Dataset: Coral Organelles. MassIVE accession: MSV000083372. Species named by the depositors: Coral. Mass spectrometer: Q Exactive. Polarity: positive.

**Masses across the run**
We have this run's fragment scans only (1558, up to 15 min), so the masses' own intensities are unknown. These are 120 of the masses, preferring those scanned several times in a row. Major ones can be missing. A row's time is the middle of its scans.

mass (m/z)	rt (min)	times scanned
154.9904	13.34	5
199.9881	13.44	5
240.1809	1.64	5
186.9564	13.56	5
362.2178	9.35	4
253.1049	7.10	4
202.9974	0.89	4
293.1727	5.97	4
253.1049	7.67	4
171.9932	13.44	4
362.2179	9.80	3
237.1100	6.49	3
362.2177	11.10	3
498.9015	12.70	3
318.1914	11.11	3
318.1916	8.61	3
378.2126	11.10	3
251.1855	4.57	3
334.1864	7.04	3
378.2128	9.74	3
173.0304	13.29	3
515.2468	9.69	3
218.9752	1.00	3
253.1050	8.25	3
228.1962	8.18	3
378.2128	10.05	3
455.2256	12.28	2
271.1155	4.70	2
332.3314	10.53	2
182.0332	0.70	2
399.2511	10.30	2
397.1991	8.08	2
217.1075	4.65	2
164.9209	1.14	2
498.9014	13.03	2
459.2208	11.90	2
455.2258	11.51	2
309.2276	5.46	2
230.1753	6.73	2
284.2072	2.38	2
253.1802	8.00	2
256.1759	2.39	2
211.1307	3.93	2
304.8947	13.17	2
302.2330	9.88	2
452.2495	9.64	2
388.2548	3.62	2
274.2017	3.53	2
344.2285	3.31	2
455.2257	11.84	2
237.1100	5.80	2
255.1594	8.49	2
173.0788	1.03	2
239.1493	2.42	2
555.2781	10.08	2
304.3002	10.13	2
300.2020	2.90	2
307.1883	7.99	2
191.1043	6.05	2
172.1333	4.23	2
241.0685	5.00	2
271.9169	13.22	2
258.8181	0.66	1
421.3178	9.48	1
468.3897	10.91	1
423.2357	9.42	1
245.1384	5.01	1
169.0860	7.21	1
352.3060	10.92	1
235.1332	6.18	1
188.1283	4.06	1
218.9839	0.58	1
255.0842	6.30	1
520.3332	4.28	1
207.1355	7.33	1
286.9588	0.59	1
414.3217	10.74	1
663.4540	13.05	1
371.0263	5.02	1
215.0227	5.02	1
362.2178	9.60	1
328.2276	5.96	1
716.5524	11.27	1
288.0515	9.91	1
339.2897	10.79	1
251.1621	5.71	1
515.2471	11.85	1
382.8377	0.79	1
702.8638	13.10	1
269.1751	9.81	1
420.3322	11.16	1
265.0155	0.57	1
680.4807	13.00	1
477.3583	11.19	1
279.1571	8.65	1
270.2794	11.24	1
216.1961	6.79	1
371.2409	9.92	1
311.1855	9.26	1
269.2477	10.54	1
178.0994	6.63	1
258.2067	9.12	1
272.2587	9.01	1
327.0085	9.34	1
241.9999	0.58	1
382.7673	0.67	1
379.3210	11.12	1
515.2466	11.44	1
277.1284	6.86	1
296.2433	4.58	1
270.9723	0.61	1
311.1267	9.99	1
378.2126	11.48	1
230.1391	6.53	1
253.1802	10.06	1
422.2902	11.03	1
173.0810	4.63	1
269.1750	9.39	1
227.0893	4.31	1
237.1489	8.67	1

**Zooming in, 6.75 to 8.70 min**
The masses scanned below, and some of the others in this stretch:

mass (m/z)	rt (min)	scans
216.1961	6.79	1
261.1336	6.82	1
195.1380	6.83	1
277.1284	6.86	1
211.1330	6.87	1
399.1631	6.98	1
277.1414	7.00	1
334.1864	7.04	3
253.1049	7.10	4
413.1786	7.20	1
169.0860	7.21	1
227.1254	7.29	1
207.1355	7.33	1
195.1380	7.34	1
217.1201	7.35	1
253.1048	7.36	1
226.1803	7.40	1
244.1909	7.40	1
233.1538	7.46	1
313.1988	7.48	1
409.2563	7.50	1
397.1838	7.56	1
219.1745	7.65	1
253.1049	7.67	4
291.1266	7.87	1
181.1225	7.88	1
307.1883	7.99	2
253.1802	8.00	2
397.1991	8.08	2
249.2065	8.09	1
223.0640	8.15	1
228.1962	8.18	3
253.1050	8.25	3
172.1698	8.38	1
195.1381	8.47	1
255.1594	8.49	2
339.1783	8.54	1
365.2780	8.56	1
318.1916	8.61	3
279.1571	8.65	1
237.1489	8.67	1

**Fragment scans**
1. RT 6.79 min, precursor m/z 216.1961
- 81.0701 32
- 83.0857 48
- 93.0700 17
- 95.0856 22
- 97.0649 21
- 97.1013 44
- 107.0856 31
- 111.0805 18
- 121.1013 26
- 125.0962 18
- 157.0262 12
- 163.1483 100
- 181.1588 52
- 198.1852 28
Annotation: Ion formula C12H26NO2+; adduct and structure open.
Fragment ions:
81.0701 = C6H9+
83.0857 = C6H11+
93.0700 = C7H9+
95.0856 = C7H11+
97.0649 = C6H9O+
97.1013 = C7H13+
107.0856 = C8H11+
111.0805 = C7H11O+
121.1013 = C9H13+
163.1483 = C12H19+ (2 H2O + NH3 lost)
181.1588 = C12H21O+ (H2O + NH3 lost)
198.1852 = C12H24NO+ (H2O lost)

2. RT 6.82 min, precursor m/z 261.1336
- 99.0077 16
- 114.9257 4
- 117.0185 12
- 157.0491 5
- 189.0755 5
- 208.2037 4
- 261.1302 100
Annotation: Fragments with one fitting formula: 117.0185 C4H5O4+, 99.0077 C4H3O3+.

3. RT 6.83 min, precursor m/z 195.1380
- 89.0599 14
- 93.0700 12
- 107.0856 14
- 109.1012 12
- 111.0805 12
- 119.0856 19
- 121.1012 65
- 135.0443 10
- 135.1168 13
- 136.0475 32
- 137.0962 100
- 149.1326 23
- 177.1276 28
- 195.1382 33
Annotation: Ion formula C12H19O2+; adduct and structure open.
Fragment ions:
93.0700 = C7H9+
107.0856 = C8H11+ (C4H8O2 lost)
109.1012 = C8H13+ (C4H6O2 lost)
111.0805 = C7H11O+ (C5H8O lost)
119.0856 = C9H11+ (C3H8O2 lost)
121.1012 = C9H13+ (C3H6O2 lost)
135.1168 = C10H15+ (C2H4O2 lost)
137.0962 = C9H13O+ (C3H6O lost)
149.1326 = C11H17+ (CH2O2 lost)
177.1276 = C12H17O+ (H2O lost)
195.1382 = precursor
Candidates for C12H18O2 [M+H]+, with the chance of each:
3,4,4-trimethyl-5-(2-oxopropyl)cyclohex-2-en-1-one, CC(=O)CC1CC(=O)C=C(C)C1(C)C (0.11)
7,7-dimethyl-1-(2-oxopropyl)bicyclo[2.2.1]heptan-2-one, CC(=O)CC12CCC(CC1=O)C2(C)C (0.07)
other (0.82)

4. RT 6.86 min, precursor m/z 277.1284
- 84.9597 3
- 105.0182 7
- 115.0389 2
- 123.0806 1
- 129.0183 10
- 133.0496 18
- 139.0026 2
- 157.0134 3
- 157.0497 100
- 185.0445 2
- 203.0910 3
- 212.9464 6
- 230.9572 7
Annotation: Triethyl citrate, C12H20O7, [M+H]+, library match (level 2). SMILES CCOC(=O)CC(O)(CC(=O)OCC)C(=O)OCC. Belongs to Carboxylic acids and derivatives.
Fragment ions:
105.0182 = C3H5O4+
115.0389 = C5H7O3+
129.0183 = C5H5O4+
133.0496 = C5H9O4+
157.0497 = C7H9O4+
203.0910 = C9H15O5+ (C3H6O2 lost)

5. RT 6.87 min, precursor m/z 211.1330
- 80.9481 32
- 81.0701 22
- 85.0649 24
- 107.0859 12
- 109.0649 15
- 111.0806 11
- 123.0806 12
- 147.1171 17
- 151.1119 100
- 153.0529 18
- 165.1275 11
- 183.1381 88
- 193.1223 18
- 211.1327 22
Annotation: Ion formula C12H19O3+; adduct and structure open.
Fragment ions:
81.0701 = C6H9+
85.0649 = C5H9O+
107.0859 = C8H11+
109.0649 = C7H9O+
111.0806 = C7H11O+
147.1171 = C11H15+ (CH2O2 + H2O lost)
151.1119 = C10H15O+ (C2H4O2 lost)
165.1275 = C11H17O+ (CH2O2 lost)
183.1381 = C11H19O2+ (CO lost)
193.1223 = C12H17O2+ (H2O lost)
211.1327 = precursor

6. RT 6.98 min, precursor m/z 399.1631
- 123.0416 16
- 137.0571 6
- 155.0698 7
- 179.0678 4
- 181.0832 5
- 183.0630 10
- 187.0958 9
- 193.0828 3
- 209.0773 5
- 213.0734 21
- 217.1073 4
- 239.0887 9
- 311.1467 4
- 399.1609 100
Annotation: Likely formula C17H28O9 ([M+Na]+, ion C17H28NaO9+).
Fragment ions:
137.0571 = C6H10NaO2+
155.0698 = C8H11O3+
179.0678 = C8H12NaO3+
181.0832 = C8H14NaO3+
183.0630 = C7H12NaO4+
187.0958 = C9H15O4+
193.0828 = C9H14NaO3+
213.0734 = C8H14NaO5+
217.1073 = C10H17O5+
239.0887 = C10H16NaO5+
311.1467 = C14H24NaO6+ (C3H4O3 lost)
399.1609 = precursor

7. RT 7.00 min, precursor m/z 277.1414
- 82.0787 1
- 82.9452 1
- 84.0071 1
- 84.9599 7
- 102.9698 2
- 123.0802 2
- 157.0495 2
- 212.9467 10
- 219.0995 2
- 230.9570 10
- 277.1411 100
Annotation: Fragments with one fitting formula: 157.0495 C7H9O4+.

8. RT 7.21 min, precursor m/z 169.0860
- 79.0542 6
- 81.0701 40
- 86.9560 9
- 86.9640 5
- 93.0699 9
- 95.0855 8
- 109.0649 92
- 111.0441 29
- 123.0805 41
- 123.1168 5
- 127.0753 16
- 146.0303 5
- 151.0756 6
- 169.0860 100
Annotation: Likely formula C9H12O3 ([M+H]+, ion C9H13O3+).
Fragment ions:
79.0542 = C6H7+ (C3H6O3 lost)
81.0701 = C6H9+ (C3H4O3 lost)
93.0699 = C7H9+ (C2H4O3 lost)
95.0855 = C7H11+ (C2H2O3 lost)
109.0649 = C7H9O+ (C2H4O2 lost)
111.0441 = C6H7O2+ (C3H6O lost)
127.0753 = C7H11O2+ (C2H2O lost)
151.0756 = C9H11O2+ (H2O lost)
169.0860 = precursor
Candidates for C9H12O3 [M+H]+, with the chance of each:
3-methyl-2-(3-oxobutyl)-2H-furan-5-one, CC(=O)CCC1OC(=O)C=C1C (0.13)
3,5-dimethyl-5-(2-oxopropyl)furan-2-one, CC(=O)CC1(C)C=C(C)C(=O)O1 (0.05)
CC(=O)CCC1=C(C)COC1=O (in silico) (0.04)
other (0.78)

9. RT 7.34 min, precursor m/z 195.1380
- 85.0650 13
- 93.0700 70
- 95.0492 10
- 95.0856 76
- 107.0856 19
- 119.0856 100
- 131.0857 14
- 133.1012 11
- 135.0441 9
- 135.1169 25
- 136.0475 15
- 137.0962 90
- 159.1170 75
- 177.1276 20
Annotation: Ion formula C12H19O2+; adduct and structure open.
Fragment ions:
85.0650 = C5H9O+
93.0700 = C7H9+
95.0492 = C6H7O+
95.0856 = C7H11+
107.0856 = C8H11+ (C4H8O2 lost)
119.0856 = C9H11+ (C3H8O2 lost)
131.0857 = C10H11+
133.1012 = C10H13+ (C2H6O2 lost)
135.1169 = C10H15+ (C2H4O2 lost)
137.0962 = C9H13O+ (C3H6O lost)
159.1170 = C12H15+ (2 H2O lost)
177.1276 = C12H17O+ (H2O lost)

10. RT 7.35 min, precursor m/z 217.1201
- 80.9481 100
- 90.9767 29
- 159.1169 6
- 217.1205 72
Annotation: Ion formula C12H18NaO2+; adduct and structure open. This ion alone may not settle the call.

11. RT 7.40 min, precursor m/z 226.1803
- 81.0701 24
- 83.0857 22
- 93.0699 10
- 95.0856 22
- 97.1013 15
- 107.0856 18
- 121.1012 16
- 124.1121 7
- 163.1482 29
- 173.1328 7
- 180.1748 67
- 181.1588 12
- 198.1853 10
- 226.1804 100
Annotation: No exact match. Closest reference: Brassylic acid, O=C(O)CCCCCCCCCCCC(=O)O ([M+H-H2O]+ 227.1642), shifted by -0.9840 (+HN -O). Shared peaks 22, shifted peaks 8. Ion formula C13H24NO2+. The formula is firmer than the structure.
Fragment ions:
81.0701 = C6H9+
83.0857 = C6H11+
93.0699 = C7H9+
95.0856 = C7H11+
97.1013 = C7H13+
107.0856 = C8H11+
121.1012 = C9H13+
124.1121 = C8H14N+
163.1482 = C12H19+ (CH5NO2 lost)
173.1328 = C13H17+ (2 H2O + NH3 lost)
180.1748 = C12H22N+ (CH2O2 lost)
181.1588 = C12H21O+ (CH3NO lost)
226.1804 = precursor

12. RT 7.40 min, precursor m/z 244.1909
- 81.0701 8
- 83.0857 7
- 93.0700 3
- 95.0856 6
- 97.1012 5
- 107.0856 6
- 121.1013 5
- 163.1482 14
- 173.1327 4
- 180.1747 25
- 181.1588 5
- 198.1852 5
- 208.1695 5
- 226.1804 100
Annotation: Likely formula C13H25NO3 ([M+H]+, ion C13H26NO3+). Likely class: Fatty Acyls.
Fragment ions:
81.0701 = C6H9+
83.0857 = C6H11+
95.0856 = C7H11+
97.1012 = C7H13+
107.0856 = C8H11+
121.1013 = C9H13+
163.1482 = C12H19+
180.1747 = C12H22N+ (CH2O2 + H2O lost)
181.1588 = C12H21O+ (CH5NO2 lost)
198.1852 = C12H24NO+ (CH2O2 lost)
208.1695 = C13H22NO+ (2 H2O lost)
226.1804 = C13H24NO2+ (H2O lost)
Candidates for C13H25NO3 [M+H]+, with the chance of each:
13-amino-13-oxotridecanoic acid, NC(=O)CCCCCCCCCCCC(=O)O (in silico) (0.21)
other (0.79)

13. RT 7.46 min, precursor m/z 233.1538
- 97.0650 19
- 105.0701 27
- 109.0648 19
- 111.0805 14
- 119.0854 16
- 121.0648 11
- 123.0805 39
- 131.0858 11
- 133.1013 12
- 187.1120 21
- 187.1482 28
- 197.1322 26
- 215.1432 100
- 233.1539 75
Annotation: Ion formula C15H21O2+; adduct and structure open.
Fragment ions:
97.0650 = C6H9O+
105.0701 = C8H9+
109.0648 = C7H9O+
111.0805 = C7H11O+
119.0854 = C9H11+
121.0648 = C8H9O+
131.0858 = C10H11+
133.1013 = C10H13+
187.1120 = C13H15O+ (C2H6O lost)
187.1482 = C14H19+ (CH2O2 lost)
197.1322 = C15H17+ (2 H2O lost)
215.1432 = C15H19O+ (H2O lost)
233.1539 = precursor
Candidates for C15H20O2 [M+H]+, with the chance of each:
C=C1C(=O)OC2CC3(C)CCCC(=C)C3CC12 (0.10)
other (0.90)

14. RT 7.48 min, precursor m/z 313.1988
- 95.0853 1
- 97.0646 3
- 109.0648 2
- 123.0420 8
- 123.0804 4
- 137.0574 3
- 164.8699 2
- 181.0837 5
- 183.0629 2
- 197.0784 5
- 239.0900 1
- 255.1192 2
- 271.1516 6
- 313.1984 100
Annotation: Likely formula C15H30O5 ([M+Na]+, ion C15H30NaO5+). This ion alone may not settle the call.
Fragment ions:
95.0853 = C7H11+
97.0646 = C6H9O+
109.0648 = C7H9O+
137.0574 = C6H10NaO2+
181.0837 = C8H14NaO3+
183.0629 = C7H12NaO4+
197.0784 = C8H14NaO4+
271.1516 = C12H24NaO5+ (C3H6 lost)
313.1984 = precursor

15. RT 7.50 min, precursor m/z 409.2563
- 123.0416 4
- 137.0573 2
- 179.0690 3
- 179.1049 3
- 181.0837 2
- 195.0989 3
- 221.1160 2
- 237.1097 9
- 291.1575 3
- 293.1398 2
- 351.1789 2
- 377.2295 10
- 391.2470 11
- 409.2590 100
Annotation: Mass differences fit CH4O to 377.2295. Ranked ion formulas (unconfirmed): C21H38NaO6+, score 0.22.

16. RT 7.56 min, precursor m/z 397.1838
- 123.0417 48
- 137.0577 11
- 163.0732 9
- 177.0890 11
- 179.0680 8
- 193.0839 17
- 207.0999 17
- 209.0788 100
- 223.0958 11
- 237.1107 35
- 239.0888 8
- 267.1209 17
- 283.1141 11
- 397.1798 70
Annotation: Ranked ion formulas (unconfirmed): C18H30NaO8+, score 0.29.

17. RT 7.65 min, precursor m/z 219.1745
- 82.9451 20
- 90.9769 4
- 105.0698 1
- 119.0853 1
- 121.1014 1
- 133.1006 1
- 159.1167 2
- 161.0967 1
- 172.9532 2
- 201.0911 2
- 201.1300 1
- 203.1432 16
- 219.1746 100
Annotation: Ion formula C15H23O+; adduct and structure open.

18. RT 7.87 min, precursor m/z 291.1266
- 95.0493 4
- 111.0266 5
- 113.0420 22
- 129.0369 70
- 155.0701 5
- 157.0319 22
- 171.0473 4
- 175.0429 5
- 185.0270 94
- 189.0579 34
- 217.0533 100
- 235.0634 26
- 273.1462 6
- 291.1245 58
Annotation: Mass differences fit C4H8 to 235.0634. Ranked ion formulas (unconfirmed): C13H23O5S+, score 0.60. The first would be C13H22O5S as [M+H]+. If C13H23O5S+: fragment formulas: 235.0634 C9H15O5S+, 217.0533 C9H13O4S+, 189.0579 C8H13O3S+, 175.0429 C7H11O3S+, 171.0473 C8H11O2S+, 157.0319 C7H9O2S+, 155.0701 C8H11O3+, 129.0369 C6H9OS+, 113.0420 C6H9S+, 111.0266 C6H7S+.

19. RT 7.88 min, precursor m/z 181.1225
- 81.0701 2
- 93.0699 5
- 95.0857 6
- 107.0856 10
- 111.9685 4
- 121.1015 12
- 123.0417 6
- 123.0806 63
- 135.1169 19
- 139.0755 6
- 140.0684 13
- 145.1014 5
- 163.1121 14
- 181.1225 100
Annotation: Likely formula C11H16O2 ([M+H]+, ion C11H17O2+).
Fragment ions:
93.0699 = C7H9+ (C4H8O2 lost)
95.0857 = C7H11+ (C4H6O2 lost)
107.0856 = C8H11+ (C3H6O2 lost)
121.1015 = C9H13+ (C2H4O2 lost)
135.1169 = C10H15+ (CH2O2 lost)
139.0755 = C8H11O2+ (C3H6 lost)
145.1014 = C11H13+ (2 H2O lost)
163.1121 = C11H15O+ (H2O lost)
181.1225 = precursor

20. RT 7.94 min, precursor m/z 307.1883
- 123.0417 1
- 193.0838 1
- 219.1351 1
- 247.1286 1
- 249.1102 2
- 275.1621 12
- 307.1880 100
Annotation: Likely formula C16H28O4 ([M+Na]+, ion C16H28NaO4+).
Fragment ions:
193.0838 = C9H14NaO3+
219.1351 = C12H20NaO2+ (C4H8O2 lost)
249.1102 = C12H18NaO4+ (C4H10 lost)
275.1621 = C15H24NaO3+ (CH4O lost)
307.1880 = precursor

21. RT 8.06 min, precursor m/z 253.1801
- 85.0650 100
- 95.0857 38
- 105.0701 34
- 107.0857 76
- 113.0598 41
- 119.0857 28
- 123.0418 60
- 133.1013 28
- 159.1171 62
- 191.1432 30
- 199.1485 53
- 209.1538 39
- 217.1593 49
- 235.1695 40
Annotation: Likely formula C15H24O3 ([M+H]+, ion C15H25O3+).
Fragment ions:
85.0650 = C5H9O+
95.0857 = C7H11+
105.0701 = C8H9+
107.0857 = C8H11+
113.0598 = C6H9O2+
119.0857 = C9H11+
133.1013 = C10H13+
159.1171 = C12H15+
191.1432 = C13H19O+ (C2H6O2 lost)
199.1485 = C15H19+ (3 H2O lost)
209.1538 = C13H21O2+ (C2H4O lost)
217.1593 = C15H21O+ (2 H2O lost)
235.1695 = C15H23O2+ (H2O lost)

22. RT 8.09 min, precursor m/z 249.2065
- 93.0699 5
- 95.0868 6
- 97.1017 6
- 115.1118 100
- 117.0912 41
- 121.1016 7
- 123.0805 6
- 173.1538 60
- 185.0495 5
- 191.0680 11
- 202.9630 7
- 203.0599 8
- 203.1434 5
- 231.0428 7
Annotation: Likely formula C13H28O4 ([M+H]+, ion C13H29O4+). Likely class: Organooxygen compounds.
Fragment ions:
93.0699 = C7H9+
97.1017 = C7H13+
115.1118 = C7H15O+
117.0912 = C6H13O2+
121.1016 = C9H13+
173.1538 = C10H21O2+ (C3H8O2 lost)

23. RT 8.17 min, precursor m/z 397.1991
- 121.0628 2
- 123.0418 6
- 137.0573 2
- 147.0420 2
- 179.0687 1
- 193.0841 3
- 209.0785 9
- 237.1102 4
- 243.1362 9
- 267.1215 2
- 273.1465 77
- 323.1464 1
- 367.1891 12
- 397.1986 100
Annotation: Likely formula C22H30O5 ([M+Na]+, ion C22H30NaO5+).
Fragment ions:
209.0785 = C9H14NaO4+
237.1102 = C11H18NaO4+
243.1362 = C14H20NaO2+
273.1465 = C15H22NaO3+
367.1891 = C21H28NaO4+ (CH2O lost)
397.1986 = precursor

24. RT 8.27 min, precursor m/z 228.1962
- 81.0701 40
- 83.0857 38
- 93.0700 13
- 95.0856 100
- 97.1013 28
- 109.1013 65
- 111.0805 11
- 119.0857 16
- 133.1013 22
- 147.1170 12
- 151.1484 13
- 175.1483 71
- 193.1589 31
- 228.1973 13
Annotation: Ion formula C13H26NO2+; adduct and structure open. Likely class: Fatty Acyls.
Fragment ions:
81.0701 = C6H9+
83.0857 = C6H11+
93.0700 = C7H9+
95.0856 = C7H11+
97.1013 = C7H13+
109.1013 = C8H13+
111.0805 = C7H11O+
119.0857 = C9H11+
133.1013 = C10H13+
147.1170 = C11H15+
151.1484 = C11H19+ (C2H7NO2 lost)
175.1483 = C13H19+ (2 H2O + NH3 lost)
193.1589 = C13H21O+ (H2O + NH3 lost)
228.1973 = precursor

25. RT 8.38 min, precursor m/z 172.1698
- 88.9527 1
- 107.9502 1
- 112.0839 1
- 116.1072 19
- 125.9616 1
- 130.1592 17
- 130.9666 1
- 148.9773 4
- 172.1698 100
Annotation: Likely formula C10H21NO ([M+H]+, ion C10H22NO+). Likely class: Carboxylic acids and derivatives.
Fragment ions:
116.1072 = C6H14NO+ (C4H8 lost)
130.1592 = C8H20N+ (C2H2O lost)
172.1698 = precursor
Candidates for C10H21NO [M+H]+, with the chance of each:
N,N-Dibutylacetamide, CCCCN(CCCC)C(C)=O (0.17)
other (0.83)

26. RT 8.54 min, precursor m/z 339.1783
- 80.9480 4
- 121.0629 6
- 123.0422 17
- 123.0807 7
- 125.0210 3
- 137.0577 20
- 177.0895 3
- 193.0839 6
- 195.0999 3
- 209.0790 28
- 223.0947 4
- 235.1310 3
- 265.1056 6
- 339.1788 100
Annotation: Likely formula C16H28O6 ([M+Na]+, ion C16H28NaO6+).
Fragment ions:
121.0629 = C6H10NaO+
125.0210 = C4H6NaO3+
137.0577 = C6H10NaO2+
177.0895 = C9H14NaO2+
193.0839 = C9H14NaO3+
195.0999 = C9H16NaO3+
209.0790 = C9H14NaO4+
223.0947 = C10H16NaO4+
235.1310 = C12H20NaO3+
265.1056 = C12H18NaO5+ (C4H10O lost)
339.1788 = precursor

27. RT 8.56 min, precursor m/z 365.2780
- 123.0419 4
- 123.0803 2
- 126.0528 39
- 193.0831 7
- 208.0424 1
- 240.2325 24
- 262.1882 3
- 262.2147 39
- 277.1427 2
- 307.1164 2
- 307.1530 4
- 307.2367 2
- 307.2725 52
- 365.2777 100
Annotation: [M+Na]+ of C19H38N2O3: Lauramidopropyl betaine, CCCCCCCCCCCC(=O)NCCC[N+](C)(C)CC(=O)[O-], or an isomer much like it. Likely class: Carboxylic acids and derivatives.
Fragment ions:
126.0528 = C4H9NNaO2+
193.0831 = C9H14NaO3+
240.2325 = C15H30NO+
262.2147 = C15H29NNaO+
307.2367 = C16H32N2NaO2+ (C3H6O lost)
307.2725 = C17H36N2NaO+ (C2H2O2 lost)
365.2777 = precursor

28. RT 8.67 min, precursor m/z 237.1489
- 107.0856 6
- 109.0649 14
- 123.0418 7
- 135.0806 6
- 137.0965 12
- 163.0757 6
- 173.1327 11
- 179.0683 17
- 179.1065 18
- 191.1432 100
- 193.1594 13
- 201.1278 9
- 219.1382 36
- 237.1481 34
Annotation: Likely formula C14H20O3 ([M+H]+, ion C14H21O3+).
Fragment ions:
107.0856 = C8H11+
109.0649 = C7H9O+
135.0806 = C9H11O+
137.0965 = C9H13O+
163.0757 = C10H11O2+ (C4H10O lost)
173.1327 = C13H17+ (CH2O2 + H2O lost)
179.1065 = C11H15O2+ (C3H6O lost)
191.1432 = C13H19O+ (CH2O2 lost)
193.1594 = C13H21O+ (CO2 lost)
201.1278 = C14H17O+ (2 H2O lost)
219.1382 = C14H19O2+ (H2O lost)
237.1481 = precursor

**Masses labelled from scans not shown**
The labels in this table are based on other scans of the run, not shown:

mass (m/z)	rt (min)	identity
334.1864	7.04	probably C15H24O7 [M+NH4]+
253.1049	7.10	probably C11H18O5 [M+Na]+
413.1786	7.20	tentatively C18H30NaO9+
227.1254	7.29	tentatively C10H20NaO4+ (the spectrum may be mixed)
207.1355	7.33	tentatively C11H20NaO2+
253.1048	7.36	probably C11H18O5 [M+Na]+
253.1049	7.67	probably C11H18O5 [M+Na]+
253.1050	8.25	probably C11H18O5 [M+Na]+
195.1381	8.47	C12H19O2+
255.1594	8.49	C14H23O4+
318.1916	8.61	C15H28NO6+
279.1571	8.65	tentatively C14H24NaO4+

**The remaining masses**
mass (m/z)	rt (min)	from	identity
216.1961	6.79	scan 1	C12H26NO2+
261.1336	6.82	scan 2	unknown
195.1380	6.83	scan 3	C12H19O2+
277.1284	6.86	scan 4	putatively Triethyl citrate, C12H20O7 [M+H]+, usually a lab contaminant
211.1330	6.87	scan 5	C12H19O3+
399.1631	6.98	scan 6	probably C17H28O9 [M+Na]+
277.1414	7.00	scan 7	unknown
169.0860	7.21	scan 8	probably C9H12O3 [M+H]+
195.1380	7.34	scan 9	C12H19O2+
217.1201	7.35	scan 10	probably C12H18NaO2+
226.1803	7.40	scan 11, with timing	probably [M+H-H2O]+ of the molecule that gives 244.1909 (C13H25NO3)
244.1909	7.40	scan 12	probably C13H25NO3 [M+H]+
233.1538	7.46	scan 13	C15H21O2+
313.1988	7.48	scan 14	probably C15H30O5 [M+Na]+
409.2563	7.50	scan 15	unknown
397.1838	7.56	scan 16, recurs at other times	unknown (perhaps background, or a peak's tail)
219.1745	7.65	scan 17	probably C15H23O+
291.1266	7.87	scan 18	unknown
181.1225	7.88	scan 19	probably C11H16O2 [M+H]+
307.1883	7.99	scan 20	probably C16H28O4 [M+Na]+
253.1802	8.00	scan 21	probably C15H24O3 [M+H]+
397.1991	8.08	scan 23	probably C22H30O5 [M+Na]+
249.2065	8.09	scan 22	probably C13H28O4 [M+H]+
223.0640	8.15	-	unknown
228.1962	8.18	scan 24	C13H26NO2+
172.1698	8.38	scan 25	probably C10H21NO [M+H]+
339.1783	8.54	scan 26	probably C16H28O6 [M+Na]+
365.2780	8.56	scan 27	Lauramidopropyl betaine or an isomer, C19H38N2O3 [M+Na]+, usually a lab contaminant
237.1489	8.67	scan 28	probably C14H20O3 [M+H]+

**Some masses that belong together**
- At 7.40 min, 2 masses probably come from one molecule, C13H25NO3: 244.1909 [M+H]+ and 226.1803 [M+H-H2O]+.